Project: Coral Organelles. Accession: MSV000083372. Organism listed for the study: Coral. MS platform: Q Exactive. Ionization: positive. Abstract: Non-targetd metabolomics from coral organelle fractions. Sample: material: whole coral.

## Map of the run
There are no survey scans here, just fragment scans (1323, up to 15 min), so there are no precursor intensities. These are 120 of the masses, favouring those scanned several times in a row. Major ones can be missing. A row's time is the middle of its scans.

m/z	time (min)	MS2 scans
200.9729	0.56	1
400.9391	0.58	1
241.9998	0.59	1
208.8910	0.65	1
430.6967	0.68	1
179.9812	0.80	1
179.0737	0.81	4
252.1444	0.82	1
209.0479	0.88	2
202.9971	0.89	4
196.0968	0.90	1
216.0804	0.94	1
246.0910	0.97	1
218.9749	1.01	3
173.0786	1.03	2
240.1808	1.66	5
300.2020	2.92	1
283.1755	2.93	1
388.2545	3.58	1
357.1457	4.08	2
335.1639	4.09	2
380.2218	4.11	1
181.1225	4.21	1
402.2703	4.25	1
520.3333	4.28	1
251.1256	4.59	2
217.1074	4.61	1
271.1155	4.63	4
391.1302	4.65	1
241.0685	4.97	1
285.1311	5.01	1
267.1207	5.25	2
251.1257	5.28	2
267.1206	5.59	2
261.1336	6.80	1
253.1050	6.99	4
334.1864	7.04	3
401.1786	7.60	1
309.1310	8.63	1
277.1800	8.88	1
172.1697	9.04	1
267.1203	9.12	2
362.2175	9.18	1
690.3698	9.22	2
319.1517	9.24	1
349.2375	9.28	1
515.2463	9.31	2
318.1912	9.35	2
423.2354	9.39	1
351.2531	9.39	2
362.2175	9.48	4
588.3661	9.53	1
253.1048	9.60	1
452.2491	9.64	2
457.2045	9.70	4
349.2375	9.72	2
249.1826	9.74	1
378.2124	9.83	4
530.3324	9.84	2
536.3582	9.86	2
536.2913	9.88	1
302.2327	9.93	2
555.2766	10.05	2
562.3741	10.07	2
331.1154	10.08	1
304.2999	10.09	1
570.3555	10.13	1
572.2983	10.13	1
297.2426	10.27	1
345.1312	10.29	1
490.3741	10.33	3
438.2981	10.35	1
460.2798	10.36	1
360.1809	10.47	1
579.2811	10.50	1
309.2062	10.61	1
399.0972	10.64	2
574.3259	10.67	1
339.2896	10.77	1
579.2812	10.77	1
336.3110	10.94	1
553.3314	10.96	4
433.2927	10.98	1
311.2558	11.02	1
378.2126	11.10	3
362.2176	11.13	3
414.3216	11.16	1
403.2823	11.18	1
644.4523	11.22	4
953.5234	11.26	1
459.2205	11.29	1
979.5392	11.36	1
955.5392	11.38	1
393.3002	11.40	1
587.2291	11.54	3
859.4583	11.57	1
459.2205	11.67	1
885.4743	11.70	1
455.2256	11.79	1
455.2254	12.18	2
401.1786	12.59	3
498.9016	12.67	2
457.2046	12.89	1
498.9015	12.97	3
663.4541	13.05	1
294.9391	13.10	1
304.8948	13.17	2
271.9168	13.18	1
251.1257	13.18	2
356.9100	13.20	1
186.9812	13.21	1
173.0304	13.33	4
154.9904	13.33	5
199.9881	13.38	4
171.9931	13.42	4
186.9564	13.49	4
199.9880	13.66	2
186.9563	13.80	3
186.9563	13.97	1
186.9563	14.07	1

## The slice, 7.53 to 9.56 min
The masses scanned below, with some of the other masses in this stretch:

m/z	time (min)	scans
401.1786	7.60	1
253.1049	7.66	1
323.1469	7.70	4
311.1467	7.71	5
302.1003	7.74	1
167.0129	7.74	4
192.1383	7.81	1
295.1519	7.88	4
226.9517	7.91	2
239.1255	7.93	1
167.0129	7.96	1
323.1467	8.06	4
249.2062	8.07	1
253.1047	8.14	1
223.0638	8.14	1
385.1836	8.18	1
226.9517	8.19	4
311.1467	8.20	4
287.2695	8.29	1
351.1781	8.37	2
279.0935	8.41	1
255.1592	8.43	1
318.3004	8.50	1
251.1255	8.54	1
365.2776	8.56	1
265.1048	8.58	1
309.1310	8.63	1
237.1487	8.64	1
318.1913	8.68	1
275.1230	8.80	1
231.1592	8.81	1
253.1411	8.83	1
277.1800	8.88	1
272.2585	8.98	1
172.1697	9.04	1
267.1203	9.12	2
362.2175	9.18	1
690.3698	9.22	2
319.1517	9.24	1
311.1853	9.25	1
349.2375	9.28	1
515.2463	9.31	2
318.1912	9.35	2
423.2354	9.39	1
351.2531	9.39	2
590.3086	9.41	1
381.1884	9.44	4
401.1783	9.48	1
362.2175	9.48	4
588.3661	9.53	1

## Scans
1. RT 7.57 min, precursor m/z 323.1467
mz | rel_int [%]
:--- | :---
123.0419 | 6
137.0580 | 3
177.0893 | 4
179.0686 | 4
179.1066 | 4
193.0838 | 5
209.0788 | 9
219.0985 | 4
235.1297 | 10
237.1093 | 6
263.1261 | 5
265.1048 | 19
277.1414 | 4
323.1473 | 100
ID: Ion C15H24NaO6+, likely [M+Na]+ of C15H24O6; structure open.
Fragment ions:
- m/z 323.1473 C15H24NaO6+ precursor
- m/z 277.1414 C14H22NaO4+ (CH2O2 lost)
- m/z 265.1048 C12H18NaO5+ (C3H6O lost)
- m/z 263.1261 C13H20NaO4+ (C2H4O2 lost)
- m/z 237.1093 C11H18NaO4+ (C4H6O2 lost)
- m/z 235.1297 C12H20NaO3+ (C3H4O3 lost)
- m/z 219.0985 C11H16NaO3+
- m/z 209.0788 C9H14NaO4+
- m/z 193.0838 C9H14NaO3+
- m/z 179.1066 C11H15O2+
- m/z 179.0686 C8H12NaO3+
- m/z 177.0893 C9H14NaO2+
- m/z 137.0580 C6H10NaO2+

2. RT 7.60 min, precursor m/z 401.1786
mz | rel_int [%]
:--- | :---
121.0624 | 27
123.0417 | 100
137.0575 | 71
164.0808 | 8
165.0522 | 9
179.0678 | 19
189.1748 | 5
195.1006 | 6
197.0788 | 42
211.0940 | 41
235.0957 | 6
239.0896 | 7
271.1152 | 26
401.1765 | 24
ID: Ion C17H30NaO9+, likely [M+Na]+ of C17H30O9; structure open. This scan alone may not settle the call.
Fragment ions:
- m/z 401.1765 C17H30NaO9+ precursor
- m/z 271.1152 C11H20NaO6+
- m/z 239.0896 C10H16NaO5+
- m/z 211.0940 C9H16NaO4+
- m/z 197.0788 C8H14NaO4+
- m/z 179.0678 C8H12NaO3+
- m/z 165.0522 C7H10NaO3+
- m/z 137.0575 C6H10NaO2+
- m/z 121.0624 C6H10NaO+

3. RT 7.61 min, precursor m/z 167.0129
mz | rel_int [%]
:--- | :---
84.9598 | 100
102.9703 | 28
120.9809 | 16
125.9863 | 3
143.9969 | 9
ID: Likely inorganic or metal-containing ion.

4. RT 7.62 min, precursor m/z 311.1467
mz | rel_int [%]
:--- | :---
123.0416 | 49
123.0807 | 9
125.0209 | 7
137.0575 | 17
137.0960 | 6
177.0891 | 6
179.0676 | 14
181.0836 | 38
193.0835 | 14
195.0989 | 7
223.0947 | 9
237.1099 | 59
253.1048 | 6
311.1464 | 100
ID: Ion C14H24NaO6+, likely [M+Na]+ of C14H24O6; structure open.
Fragment ions:
- m/z 311.1464 C14H24NaO6+ precursor
- m/z 253.1048 C11H18NaO5+ (C3H6O lost)
- m/z 237.1099 C11H18NaO4+ (C3H6O2 lost)
- m/z 223.0947 C10H16NaO4+ (C4H8O2 lost)
- m/z 195.0989 C9H16NaO3+
- m/z 193.0835 C9H14NaO3+
- m/z 181.0836 C8H14NaO3+
- m/z 179.0676 C8H12NaO3+
- m/z 177.0891 C9H14NaO2+
- m/z 137.0960 C9H13O+
- m/z 137.0575 C6H10NaO2+
- m/z 125.0209 C4H6NaO3+

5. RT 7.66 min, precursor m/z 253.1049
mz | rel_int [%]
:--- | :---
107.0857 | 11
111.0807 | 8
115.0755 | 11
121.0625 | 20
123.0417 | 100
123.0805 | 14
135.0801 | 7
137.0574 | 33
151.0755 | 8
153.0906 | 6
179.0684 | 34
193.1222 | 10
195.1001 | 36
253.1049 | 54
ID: Ion C11H18NaO5+, likely [M+Na]+ of C11H18O5; structure open.
Fragment ions:
- m/z 253.1049 C11H18NaO5+ precursor
- m/z 195.1001 C9H16NaO3+ (C2H2O2 lost)
- m/z 179.0684 C8H12NaO3+ (C3H6O2 lost)
- m/z 153.0906 C9H13O2+
- m/z 151.0755 C9H11O2+
- m/z 137.0574 C6H10NaO2+
- m/z 135.0801 C9H11O+
- m/z 121.0625 C6H10NaO+
- m/z 115.0755 C6H11O2+
- m/z 111.0807 C7H11O+
- m/z 107.0857 C8H11+

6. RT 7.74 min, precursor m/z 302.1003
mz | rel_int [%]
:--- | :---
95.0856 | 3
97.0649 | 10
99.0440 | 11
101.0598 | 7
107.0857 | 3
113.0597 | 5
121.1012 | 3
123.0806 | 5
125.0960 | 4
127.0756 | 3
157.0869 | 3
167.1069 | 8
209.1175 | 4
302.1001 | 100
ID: Ranked ion formulas (unconfirmed): C9H21NO8P+, score 0.48; C14H15F3NO3+, score 0.11. Fragments with one fitting formula: 167.1069 C10H15O2+, 127.0756 C7H11O2+, 125.0960 C8H13O+, 121.1012 C9H13+, 113.0597 C6H9O2+, 107.0857 C8H11+, 101.0598 C5H9O2+, 99.0440 C5H7O2+, 97.0649 C6H9O+, 95.0856 C7H11+.

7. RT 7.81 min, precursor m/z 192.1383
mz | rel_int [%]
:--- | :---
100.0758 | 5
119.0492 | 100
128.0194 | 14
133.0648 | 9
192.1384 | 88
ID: Ion formula C12H18NO+; adduct and structure open.
Fragment ions:
- m/z 192.1384 C12H18NO+ precursor
- m/z 133.0648 C9H9O+ (C3H9N lost)
- m/z 119.0492 C8H7O+ (C4H11N lost)
- m/z 100.0758 C5H10NO+ (C7H8 lost)

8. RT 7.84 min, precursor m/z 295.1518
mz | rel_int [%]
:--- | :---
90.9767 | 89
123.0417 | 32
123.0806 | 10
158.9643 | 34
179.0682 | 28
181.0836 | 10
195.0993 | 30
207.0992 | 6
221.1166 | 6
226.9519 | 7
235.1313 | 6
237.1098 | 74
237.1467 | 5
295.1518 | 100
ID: Ion formula probably C14H24NaO5+.
Fragment ions:
- m/z 295.1518 C14H24NaO5+ precursor
- m/z 237.1467 C12H22NaO3+ (C2H2O2 lost)
- m/z 237.1098 C11H18NaO4+ (C3H6O lost)
- m/z 235.1313 C12H20NaO3+ (C2H4O2 lost)
- m/z 221.1166 C13H17O3+
- m/z 207.0992 C10H16NaO3+ (C4H8O2 lost)
- m/z 195.0993 C9H16NaO3+
- m/z 181.0836 C8H14NaO3+
- m/z 179.0682 C8H12NaO3+

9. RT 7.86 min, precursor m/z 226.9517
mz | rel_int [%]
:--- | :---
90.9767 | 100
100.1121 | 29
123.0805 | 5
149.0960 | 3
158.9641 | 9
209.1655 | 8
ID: Likely salt cluster ion.

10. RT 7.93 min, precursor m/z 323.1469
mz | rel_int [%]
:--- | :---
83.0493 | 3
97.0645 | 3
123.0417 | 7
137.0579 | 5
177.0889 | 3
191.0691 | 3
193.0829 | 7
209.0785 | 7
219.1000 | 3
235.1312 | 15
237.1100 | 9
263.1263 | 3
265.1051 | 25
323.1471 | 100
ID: Ion C15H24NaO6+, likely [M+Na]+ of C15H24O6; structure open.
Fragment ions:
- m/z 323.1471 C15H24NaO6+ precursor
- m/z 265.1051 C12H18NaO5+ (C3H6O lost)
- m/z 263.1263 C13H20NaO4+ (C2H4O2 lost)
- m/z 237.1100 C11H18NaO4+ (C4H6O2 lost)
- m/z 235.1312 C12H20NaO3+ (C3H4O3 lost)
- m/z 219.1000 C11H16NaO3+
- m/z 209.0785 C9H14NaO4+
- m/z 193.0829 C9H14NaO3+
- m/z 177.0889 C9H14NaO2+
- m/z 137.0579 C6H10NaO2+
- m/z 97.0645 C6H9O+
- m/z 83.0493 C5H7O+

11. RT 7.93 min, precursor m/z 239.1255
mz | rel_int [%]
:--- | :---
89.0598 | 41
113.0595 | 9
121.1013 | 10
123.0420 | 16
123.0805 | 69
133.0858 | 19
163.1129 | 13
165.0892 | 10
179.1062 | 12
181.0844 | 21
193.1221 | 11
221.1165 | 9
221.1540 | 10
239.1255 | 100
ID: Ion formula probably C11H20NaO4+. The call may need more than this one scan.
Fragment ions:
- m/z 239.1255 C11H20NaO4+ precursor
- m/z 181.0844 C8H14NaO3+ (C3H6O lost)
- m/z 179.1062 C11H15O2+
- m/z 165.0892 C8H14NaO2+ (C3H6O2 lost)
- m/z 133.0858 C6H13O3+
- m/z 121.1013 C9H13+
- m/z 113.0595 C6H9O2+
- m/z 89.0598 C4H9O2+

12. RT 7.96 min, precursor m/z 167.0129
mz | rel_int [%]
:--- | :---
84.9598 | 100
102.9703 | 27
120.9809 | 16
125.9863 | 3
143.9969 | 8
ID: Likely inorganic or metal-containing ion.

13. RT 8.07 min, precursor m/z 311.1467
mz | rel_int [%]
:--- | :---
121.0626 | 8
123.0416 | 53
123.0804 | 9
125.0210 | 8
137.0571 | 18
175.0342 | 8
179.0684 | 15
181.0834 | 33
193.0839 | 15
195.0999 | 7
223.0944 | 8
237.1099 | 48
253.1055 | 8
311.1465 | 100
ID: Ion C14H24NaO6+, likely [M+Na]+ of C14H24O6; structure open.
Fragment ions:
- m/z 311.1465 C14H24NaO6+ precursor
- m/z 253.1055 C11H18NaO5+ (C3H6O lost)
- m/z 237.1099 C11H18NaO4+ (C3H6O2 lost)
- m/z 223.0944 C10H16NaO4+ (C4H8O2 lost)
- m/z 195.0999 C9H16NaO3+
- m/z 193.0839 C9H14NaO3+
- m/z 181.0834 C8H14NaO3+
- m/z 179.0684 C8H12NaO3+
- m/z 137.0571 C6H10NaO2+
- m/z 125.0210 C4H6NaO3+
- m/z 121.0626 C6H10NaO+

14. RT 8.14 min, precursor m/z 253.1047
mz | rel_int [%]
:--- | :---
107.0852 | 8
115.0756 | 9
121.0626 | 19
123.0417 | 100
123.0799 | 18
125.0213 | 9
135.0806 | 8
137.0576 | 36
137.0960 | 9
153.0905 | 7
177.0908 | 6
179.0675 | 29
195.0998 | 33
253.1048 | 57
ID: Ion C11H18NaO5+, likely [M+Na]+ of C11H18O5; structure open.
Fragment ions:
- m/z 253.1048 C11H18NaO5+ precursor
- m/z 195.0998 C9H16NaO3+ (C2H2O2 lost)
- m/z 179.0675 C8H12NaO3+ (C3H6O2 lost)
- m/z 177.0908 C11H13O2+
- m/z 153.0905 C9H13O2+
- m/z 137.0960 C9H13O+
- m/z 137.0576 C6H10NaO2+
- m/z 135.0806 C9H11O+
- m/z 125.0213 C4H6NaO3+
- m/z 121.0626 C6H10NaO+
- m/z 115.0756 C6H11O2+
- m/z 107.0852 C8H11+

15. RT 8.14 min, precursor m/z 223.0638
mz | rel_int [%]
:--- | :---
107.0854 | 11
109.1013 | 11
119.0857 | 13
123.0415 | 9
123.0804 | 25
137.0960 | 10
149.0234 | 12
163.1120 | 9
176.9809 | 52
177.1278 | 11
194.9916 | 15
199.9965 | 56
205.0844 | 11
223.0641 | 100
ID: Fragments with one fitting formula: 119.0857 C9H11+, 107.0854 C8H11+.

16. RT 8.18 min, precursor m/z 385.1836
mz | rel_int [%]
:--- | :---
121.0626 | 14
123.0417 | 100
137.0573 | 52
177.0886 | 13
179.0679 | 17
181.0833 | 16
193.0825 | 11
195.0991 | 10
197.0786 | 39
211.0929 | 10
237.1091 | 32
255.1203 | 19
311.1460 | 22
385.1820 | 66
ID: Ion formula probably C17H30NaO8+.
Fragment ions:
- m/z 385.1820 C17H30NaO8+ precursor
- m/z 311.1460 C14H24NaO6+ (C3H6O2 lost)
- m/z 255.1203 C11H20NaO5+
- m/z 237.1091 C11H18NaO4+
- m/z 197.0786 C8H14NaO4+
- m/z 195.0991 C9H16NaO3+
- m/z 181.0833 C8H14NaO3+
- m/z 179.0679 C8H12NaO3+
- m/z 177.0886 C9H14NaO2+
- m/z 137.0573 C6H10NaO2+
- m/z 121.0626 C6H10NaO+

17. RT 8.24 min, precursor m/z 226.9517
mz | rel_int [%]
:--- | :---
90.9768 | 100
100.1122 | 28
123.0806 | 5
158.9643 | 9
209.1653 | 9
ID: Likely salt cluster ion.

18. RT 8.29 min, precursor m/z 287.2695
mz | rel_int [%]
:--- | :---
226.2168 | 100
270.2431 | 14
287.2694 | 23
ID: Ion C16H35N2O2+, likely [M+H]+ of C16H34N2O2; structure open.
Possible structures for C16H34N2O2 [M+H]+ (probability):
- N-[2-(2-hydroxyethylamino)ethyl]dodecanamide, CCCCCCCCCCCC(=O)NCCNCCO (0.23)
- other (0.77)
Fragment ions:
- m/z 287.2694 C16H35N2O2+ precursor
- m/z 270.2431 C16H32NO2+ (NH3 lost)
- m/z 226.2168 C14H28NO+ (C2H7NO lost)

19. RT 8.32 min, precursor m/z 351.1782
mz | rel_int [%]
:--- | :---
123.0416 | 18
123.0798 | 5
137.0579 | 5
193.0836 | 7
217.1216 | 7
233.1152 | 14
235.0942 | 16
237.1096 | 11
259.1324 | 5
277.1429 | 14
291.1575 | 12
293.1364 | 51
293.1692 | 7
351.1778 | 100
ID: Ion C17H28NaO6+, likely [M+Na]+ of C17H28O6; structure open. This scan alone may not settle the call.
Fragment ions:
- m/z 351.1778 C17H28NaO6+ precursor
- m/z 293.1364 C14H22NaO5+ (C3H6O lost)
- m/z 291.1575 C15H24NaO4+ (C2H4O2 lost)
- m/z 277.1429 C16H21O4+
- m/z 259.1324 C16H19O3+
- m/z 237.1096 C11H18NaO4+
- m/z 235.0942 C11H16NaO4+
- m/z 233.1152 C12H18NaO3+
- m/z 217.1216 C14H17O2+
- m/z 193.0836 C9H14NaO3+
- m/z 137.0579 C6H10NaO2+

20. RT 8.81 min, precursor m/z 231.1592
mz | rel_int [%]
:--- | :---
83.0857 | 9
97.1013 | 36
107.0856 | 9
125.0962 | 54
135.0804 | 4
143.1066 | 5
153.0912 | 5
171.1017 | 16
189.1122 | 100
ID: Ion C12H23O4+, likely [M+H]+ of C12H22O4; structure open. Class: Fatty Acyls.
Possible structures for C12H22O4 [M+H]+ (probability):
- 9-oxo-9-propan-2-yloxynonanoic acid, CC(C)OC(=O)CCCCCCCC(=O)O (in silico) (0.06)
- 9-oxo-9-propoxynonanoic acid, CCCOC(=O)CCCCCCCC(=O)O (in silico) (0.05)
- other (0.89)
Fragment ions:
- m/z 189.1122 C9H17O4+ (C3H6 lost)
- m/z 171.1017 C9H15O3+ (C3H8O lost)
- m/z 153.0912 C9H13O2+
- m/z 143.1066 C8H15O2+ (C4H8O2 lost)
- m/z 135.0804 C9H11O+
- m/z 125.0962 C8H13O+
- m/z 107.0856 C8H11+
- m/z 97.1013 C7H13+
- m/z 83.0857 C6H11+

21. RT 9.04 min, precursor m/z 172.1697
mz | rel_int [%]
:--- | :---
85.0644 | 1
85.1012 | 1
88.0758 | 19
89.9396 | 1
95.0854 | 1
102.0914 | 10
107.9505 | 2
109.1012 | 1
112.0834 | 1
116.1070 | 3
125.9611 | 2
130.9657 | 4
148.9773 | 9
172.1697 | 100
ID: Ion C10H22NO+, likely [M+H]+ of C10H21NO; structure open.
Possible structures for C10H21NO [M+H]+ (probability):
- Decanamide, CCCCCCCCCC(N)=O (0.12)
- N,N-Dimethyloctanamide, CCCCCCCC(=O)N(C)C (0.07)
- other (0.81)
Fragment ions:
- m/z 172.1697 C10H22NO+ precursor
- m/z 116.1070 C6H14NO+ (C4H8 lost)
- m/z 109.1012 C8H13+
- m/z 102.0914 C5H12NO+ (C5H10 lost)
- m/z 95.0854 C7H11+
- m/z 88.0758 C4H10NO+ (C6H12 lost)
- m/z 85.1012 C6H13+ (C4H9NO lost)
- m/z 85.0644 C5H9O+ (C5H13N lost)

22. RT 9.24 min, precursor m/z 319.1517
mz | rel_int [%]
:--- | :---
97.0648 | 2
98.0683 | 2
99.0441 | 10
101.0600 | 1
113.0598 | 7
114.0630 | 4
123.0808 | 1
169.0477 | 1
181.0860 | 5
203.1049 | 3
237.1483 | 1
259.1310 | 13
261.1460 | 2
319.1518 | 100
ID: Ion C16H24NaO5+, likely [M+Na]+ of C16H24O5; structure open.
Fragment ions:
- m/z 319.1518 C16H24NaO5+ precursor
- m/z 261.1460 C14H22NaO3+ (C2H2O2 lost)
- m/z 259.1310 C14H20NaO3+ (C2H4O2 lost)
- m/z 237.1483 C14H21O3+ (C2H3NaO2 lost)
- m/z 203.1049 C11H16NaO2+
- m/z 181.0860 C10H13O3+
- m/z 169.0477 C6H10NaO4+
- m/z 113.0598 C6H9O2+
- m/z 101.0600 C5H9O2+
- m/z 99.0441 C5H7O2+
- m/z 97.0648 C6H9O+

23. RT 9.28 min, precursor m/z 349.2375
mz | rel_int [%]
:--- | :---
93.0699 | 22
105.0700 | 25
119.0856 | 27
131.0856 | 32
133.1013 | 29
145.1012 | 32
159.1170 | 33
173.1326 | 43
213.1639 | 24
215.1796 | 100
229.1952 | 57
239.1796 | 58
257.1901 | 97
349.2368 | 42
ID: Ion formula C21H33O4+; adduct and structure open.
Fragment ions:
- m/z 349.2368 C21H33O4+ precursor
- m/z 257.1901 C18H25O+ (C3H8O3 lost)
- m/z 239.1796 C18H23+
- m/z 229.1952 C17H25+
- m/z 215.1796 C16H23+
- m/z 213.1639 C16H21+
- m/z 173.1326 C13H17+
- m/z 159.1170 C12H15+
- m/z 145.1012 C11H13+
- m/z 133.1013 C10H13+
- m/z 131.0856 C10H11+
- m/z 119.0856 C9H11+
- m/z 105.0700 C8H9+
- m/z 93.0699 C7H9+

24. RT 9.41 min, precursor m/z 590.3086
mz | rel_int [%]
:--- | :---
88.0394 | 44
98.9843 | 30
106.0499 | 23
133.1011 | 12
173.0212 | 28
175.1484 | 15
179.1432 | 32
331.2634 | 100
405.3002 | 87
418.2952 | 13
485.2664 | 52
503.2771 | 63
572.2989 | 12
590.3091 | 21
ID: Ion C28H49NO10P+, likely [M+H]+ of C28H48NO10P; structure open.
Possible structures for C28H48NO10P [M+H]+ (probability):
- CCCCCc1oc(C=CCCCCCCCCC(=O)OCC(O)COP(=O)(O)OCC(N)C(=O)O)c(C)c1C (in silico) (0.18)
- other (0.82)
Fragment ions:
- m/z 590.3091 C28H49NO10P+ precursor
- m/z 572.2989 C28H47NO9P+ (H2O lost)
- m/z 503.2771 C25H44O8P+ (C3H5NO2 lost)
- m/z 485.2664 C25H42O7P+
- m/z 418.2952 C25H40NO4+
- m/z 405.3002 C25H41O4+
- m/z 331.2634 C22H35O2+
- m/z 179.1432 C12H19O+
- m/z 175.1484 C13H19+
- m/z 173.0212 C3H10O6P+
- m/z 133.1011 C10H13+
- m/z 106.0499 C3H8NO3+
- m/z 98.9843 H4O4P+
- m/z 88.0394 C3H6NO2+

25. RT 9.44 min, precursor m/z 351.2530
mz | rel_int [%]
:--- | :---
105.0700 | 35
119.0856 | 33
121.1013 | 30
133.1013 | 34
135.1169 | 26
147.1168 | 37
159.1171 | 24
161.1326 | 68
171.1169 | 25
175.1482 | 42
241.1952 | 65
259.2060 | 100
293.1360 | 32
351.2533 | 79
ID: Ion formula C21H35O4+; adduct and structure open.
Fragment ions:
- m/z 351.2533 C21H35O4+ precursor
- m/z 259.2060 C18H27O+ (C3H8O3 lost)
- m/z 241.1952 C18H25+
- m/z 175.1482 C13H19+
- m/z 171.1169 C13H15+
- m/z 161.1326 C12H17+
- m/z 159.1171 C12H15+
- m/z 147.1168 C11H15+
- m/z 135.1169 C10H15+
- m/z 133.1013 C10H13+
- m/z 121.1013 C9H13+
- m/z 119.0856 C9H11+
- m/z 105.0700 C8H9+

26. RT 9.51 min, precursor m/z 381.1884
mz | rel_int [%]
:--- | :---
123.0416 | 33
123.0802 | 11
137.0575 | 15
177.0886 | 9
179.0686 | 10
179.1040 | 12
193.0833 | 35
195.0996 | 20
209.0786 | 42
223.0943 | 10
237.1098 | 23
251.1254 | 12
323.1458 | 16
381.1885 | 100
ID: Ion C18H30NaO7+, likely [M+Na]+ of C18H30O7; structure open.
Fragment ions:
- m/z 381.1885 C18H30NaO7+ precursor
- m/z 323.1458 C15H24NaO6+ (C3H6O lost)
- m/z 251.1254 C12H20NaO4+
- m/z 237.1098 C11H18NaO4+
- m/z 223.0943 C10H16NaO4+
- m/z 209.0786 C9H14NaO4+
- m/z 195.0996 C9H16NaO3+
- m/z 193.0833 C9H14NaO3+
- m/z 179.1040 C9H16NaO2+
- m/z 179.0686 C8H12NaO3+
- m/z 177.0886 C9H14NaO2+
- m/z 137.0575 C6H10NaO2+

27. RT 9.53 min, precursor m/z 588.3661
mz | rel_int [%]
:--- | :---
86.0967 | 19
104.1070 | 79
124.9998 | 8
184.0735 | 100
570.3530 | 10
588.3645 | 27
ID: [M+H]+ of PC 22:3, C30H54NO8P.
Fragment ions:
- m/z 588.3645 C30H55NO8P+ precursor
- m/z 184.0735 C5H15NO4P+
- m/z 124.9998 C2H6O4P+
- m/z 104.1070 C5H14NO+
- m/z 86.0967 C5H12N+

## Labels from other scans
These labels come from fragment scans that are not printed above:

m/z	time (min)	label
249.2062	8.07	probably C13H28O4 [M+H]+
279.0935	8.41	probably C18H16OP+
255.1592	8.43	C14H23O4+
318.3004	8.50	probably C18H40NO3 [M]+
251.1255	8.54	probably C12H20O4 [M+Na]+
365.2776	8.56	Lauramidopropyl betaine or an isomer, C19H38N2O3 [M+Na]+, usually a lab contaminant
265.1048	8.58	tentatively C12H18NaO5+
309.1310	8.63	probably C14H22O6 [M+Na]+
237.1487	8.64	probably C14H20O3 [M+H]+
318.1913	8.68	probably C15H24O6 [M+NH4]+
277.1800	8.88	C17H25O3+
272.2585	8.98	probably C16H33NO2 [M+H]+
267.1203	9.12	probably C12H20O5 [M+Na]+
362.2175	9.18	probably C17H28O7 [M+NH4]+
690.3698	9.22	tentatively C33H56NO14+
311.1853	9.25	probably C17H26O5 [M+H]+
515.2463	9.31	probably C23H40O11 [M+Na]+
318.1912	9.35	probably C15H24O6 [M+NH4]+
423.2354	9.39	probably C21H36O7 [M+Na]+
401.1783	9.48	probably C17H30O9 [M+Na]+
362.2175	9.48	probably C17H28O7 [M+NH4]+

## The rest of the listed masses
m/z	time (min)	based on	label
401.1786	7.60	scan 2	probably C17H30O9 [M+Na]+
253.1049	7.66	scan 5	probably C11H18O5 [M+Na]+
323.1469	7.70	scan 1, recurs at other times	probably C15H24O6 [M+Na]+ (perhaps background, or a peak's tail)
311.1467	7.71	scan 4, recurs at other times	probably C14H24O6 [M+Na]+ (perhaps background, or a peak's tail)
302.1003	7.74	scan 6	no label
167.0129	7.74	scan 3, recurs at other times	probably an inorganic or metal-containing ion (perhaps background, or a peak's tail)
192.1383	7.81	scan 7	C12H18NO+
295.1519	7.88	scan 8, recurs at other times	tentatively C14H24NaO5+ (perhaps background, or a peak's tail)
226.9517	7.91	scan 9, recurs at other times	probably a salt cluster ion (perhaps background, or a peak's tail)
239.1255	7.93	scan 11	tentatively C11H20NaO4+
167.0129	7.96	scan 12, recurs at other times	probably an inorganic or metal-containing ion (perhaps background, or a peak's tail)
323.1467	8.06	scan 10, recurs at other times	probably C15H24O6 [M+Na]+ (perhaps background, or a peak's tail)
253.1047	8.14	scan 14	probably C11H18O5 [M+Na]+
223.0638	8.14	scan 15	no label
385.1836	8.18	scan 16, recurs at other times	tentatively C17H30NaO8+ (perhaps background, or a peak's tail)
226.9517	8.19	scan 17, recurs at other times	probably a salt cluster ion (perhaps background, or a peak's tail)
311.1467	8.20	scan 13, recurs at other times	probably C14H24O6 [M+Na]+ (perhaps background, or a peak's tail)
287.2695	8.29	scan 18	probably C16H34N2O2 [M+H]+
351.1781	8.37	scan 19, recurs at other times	probably C17H28O6 [M+Na]+ (perhaps background, or a peak's tail)
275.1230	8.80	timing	probably [M+2Na-H]+ of the molecule that gives 231.1592 (C12H22O4)
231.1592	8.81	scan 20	probably C12H22O4 [M+H]+
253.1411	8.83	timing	probably [M+Na]+ of the molecule that gives 231.1592 (C12H22O4)
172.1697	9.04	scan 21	probably C10H21NO [M+H]+
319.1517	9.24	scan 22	probably C16H24O5 [M+Na]+
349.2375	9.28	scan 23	C21H33O4+
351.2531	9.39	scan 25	C21H35O4+
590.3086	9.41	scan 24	probably C28H48NO10P [M+H]+
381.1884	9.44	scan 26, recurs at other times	probably C18H30O7 [M+Na]+ (perhaps background, or a peak's tail)
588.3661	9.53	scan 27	PC 22:3, C30H54NO8P [M+H]+

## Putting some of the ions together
- At 8.81 min, 3 masses probably come from one molecule, C12H22O4: 231.1592 [M+H]+, 253.1411 [M+Na]+ and 275.1230 [M+2Na-H]+.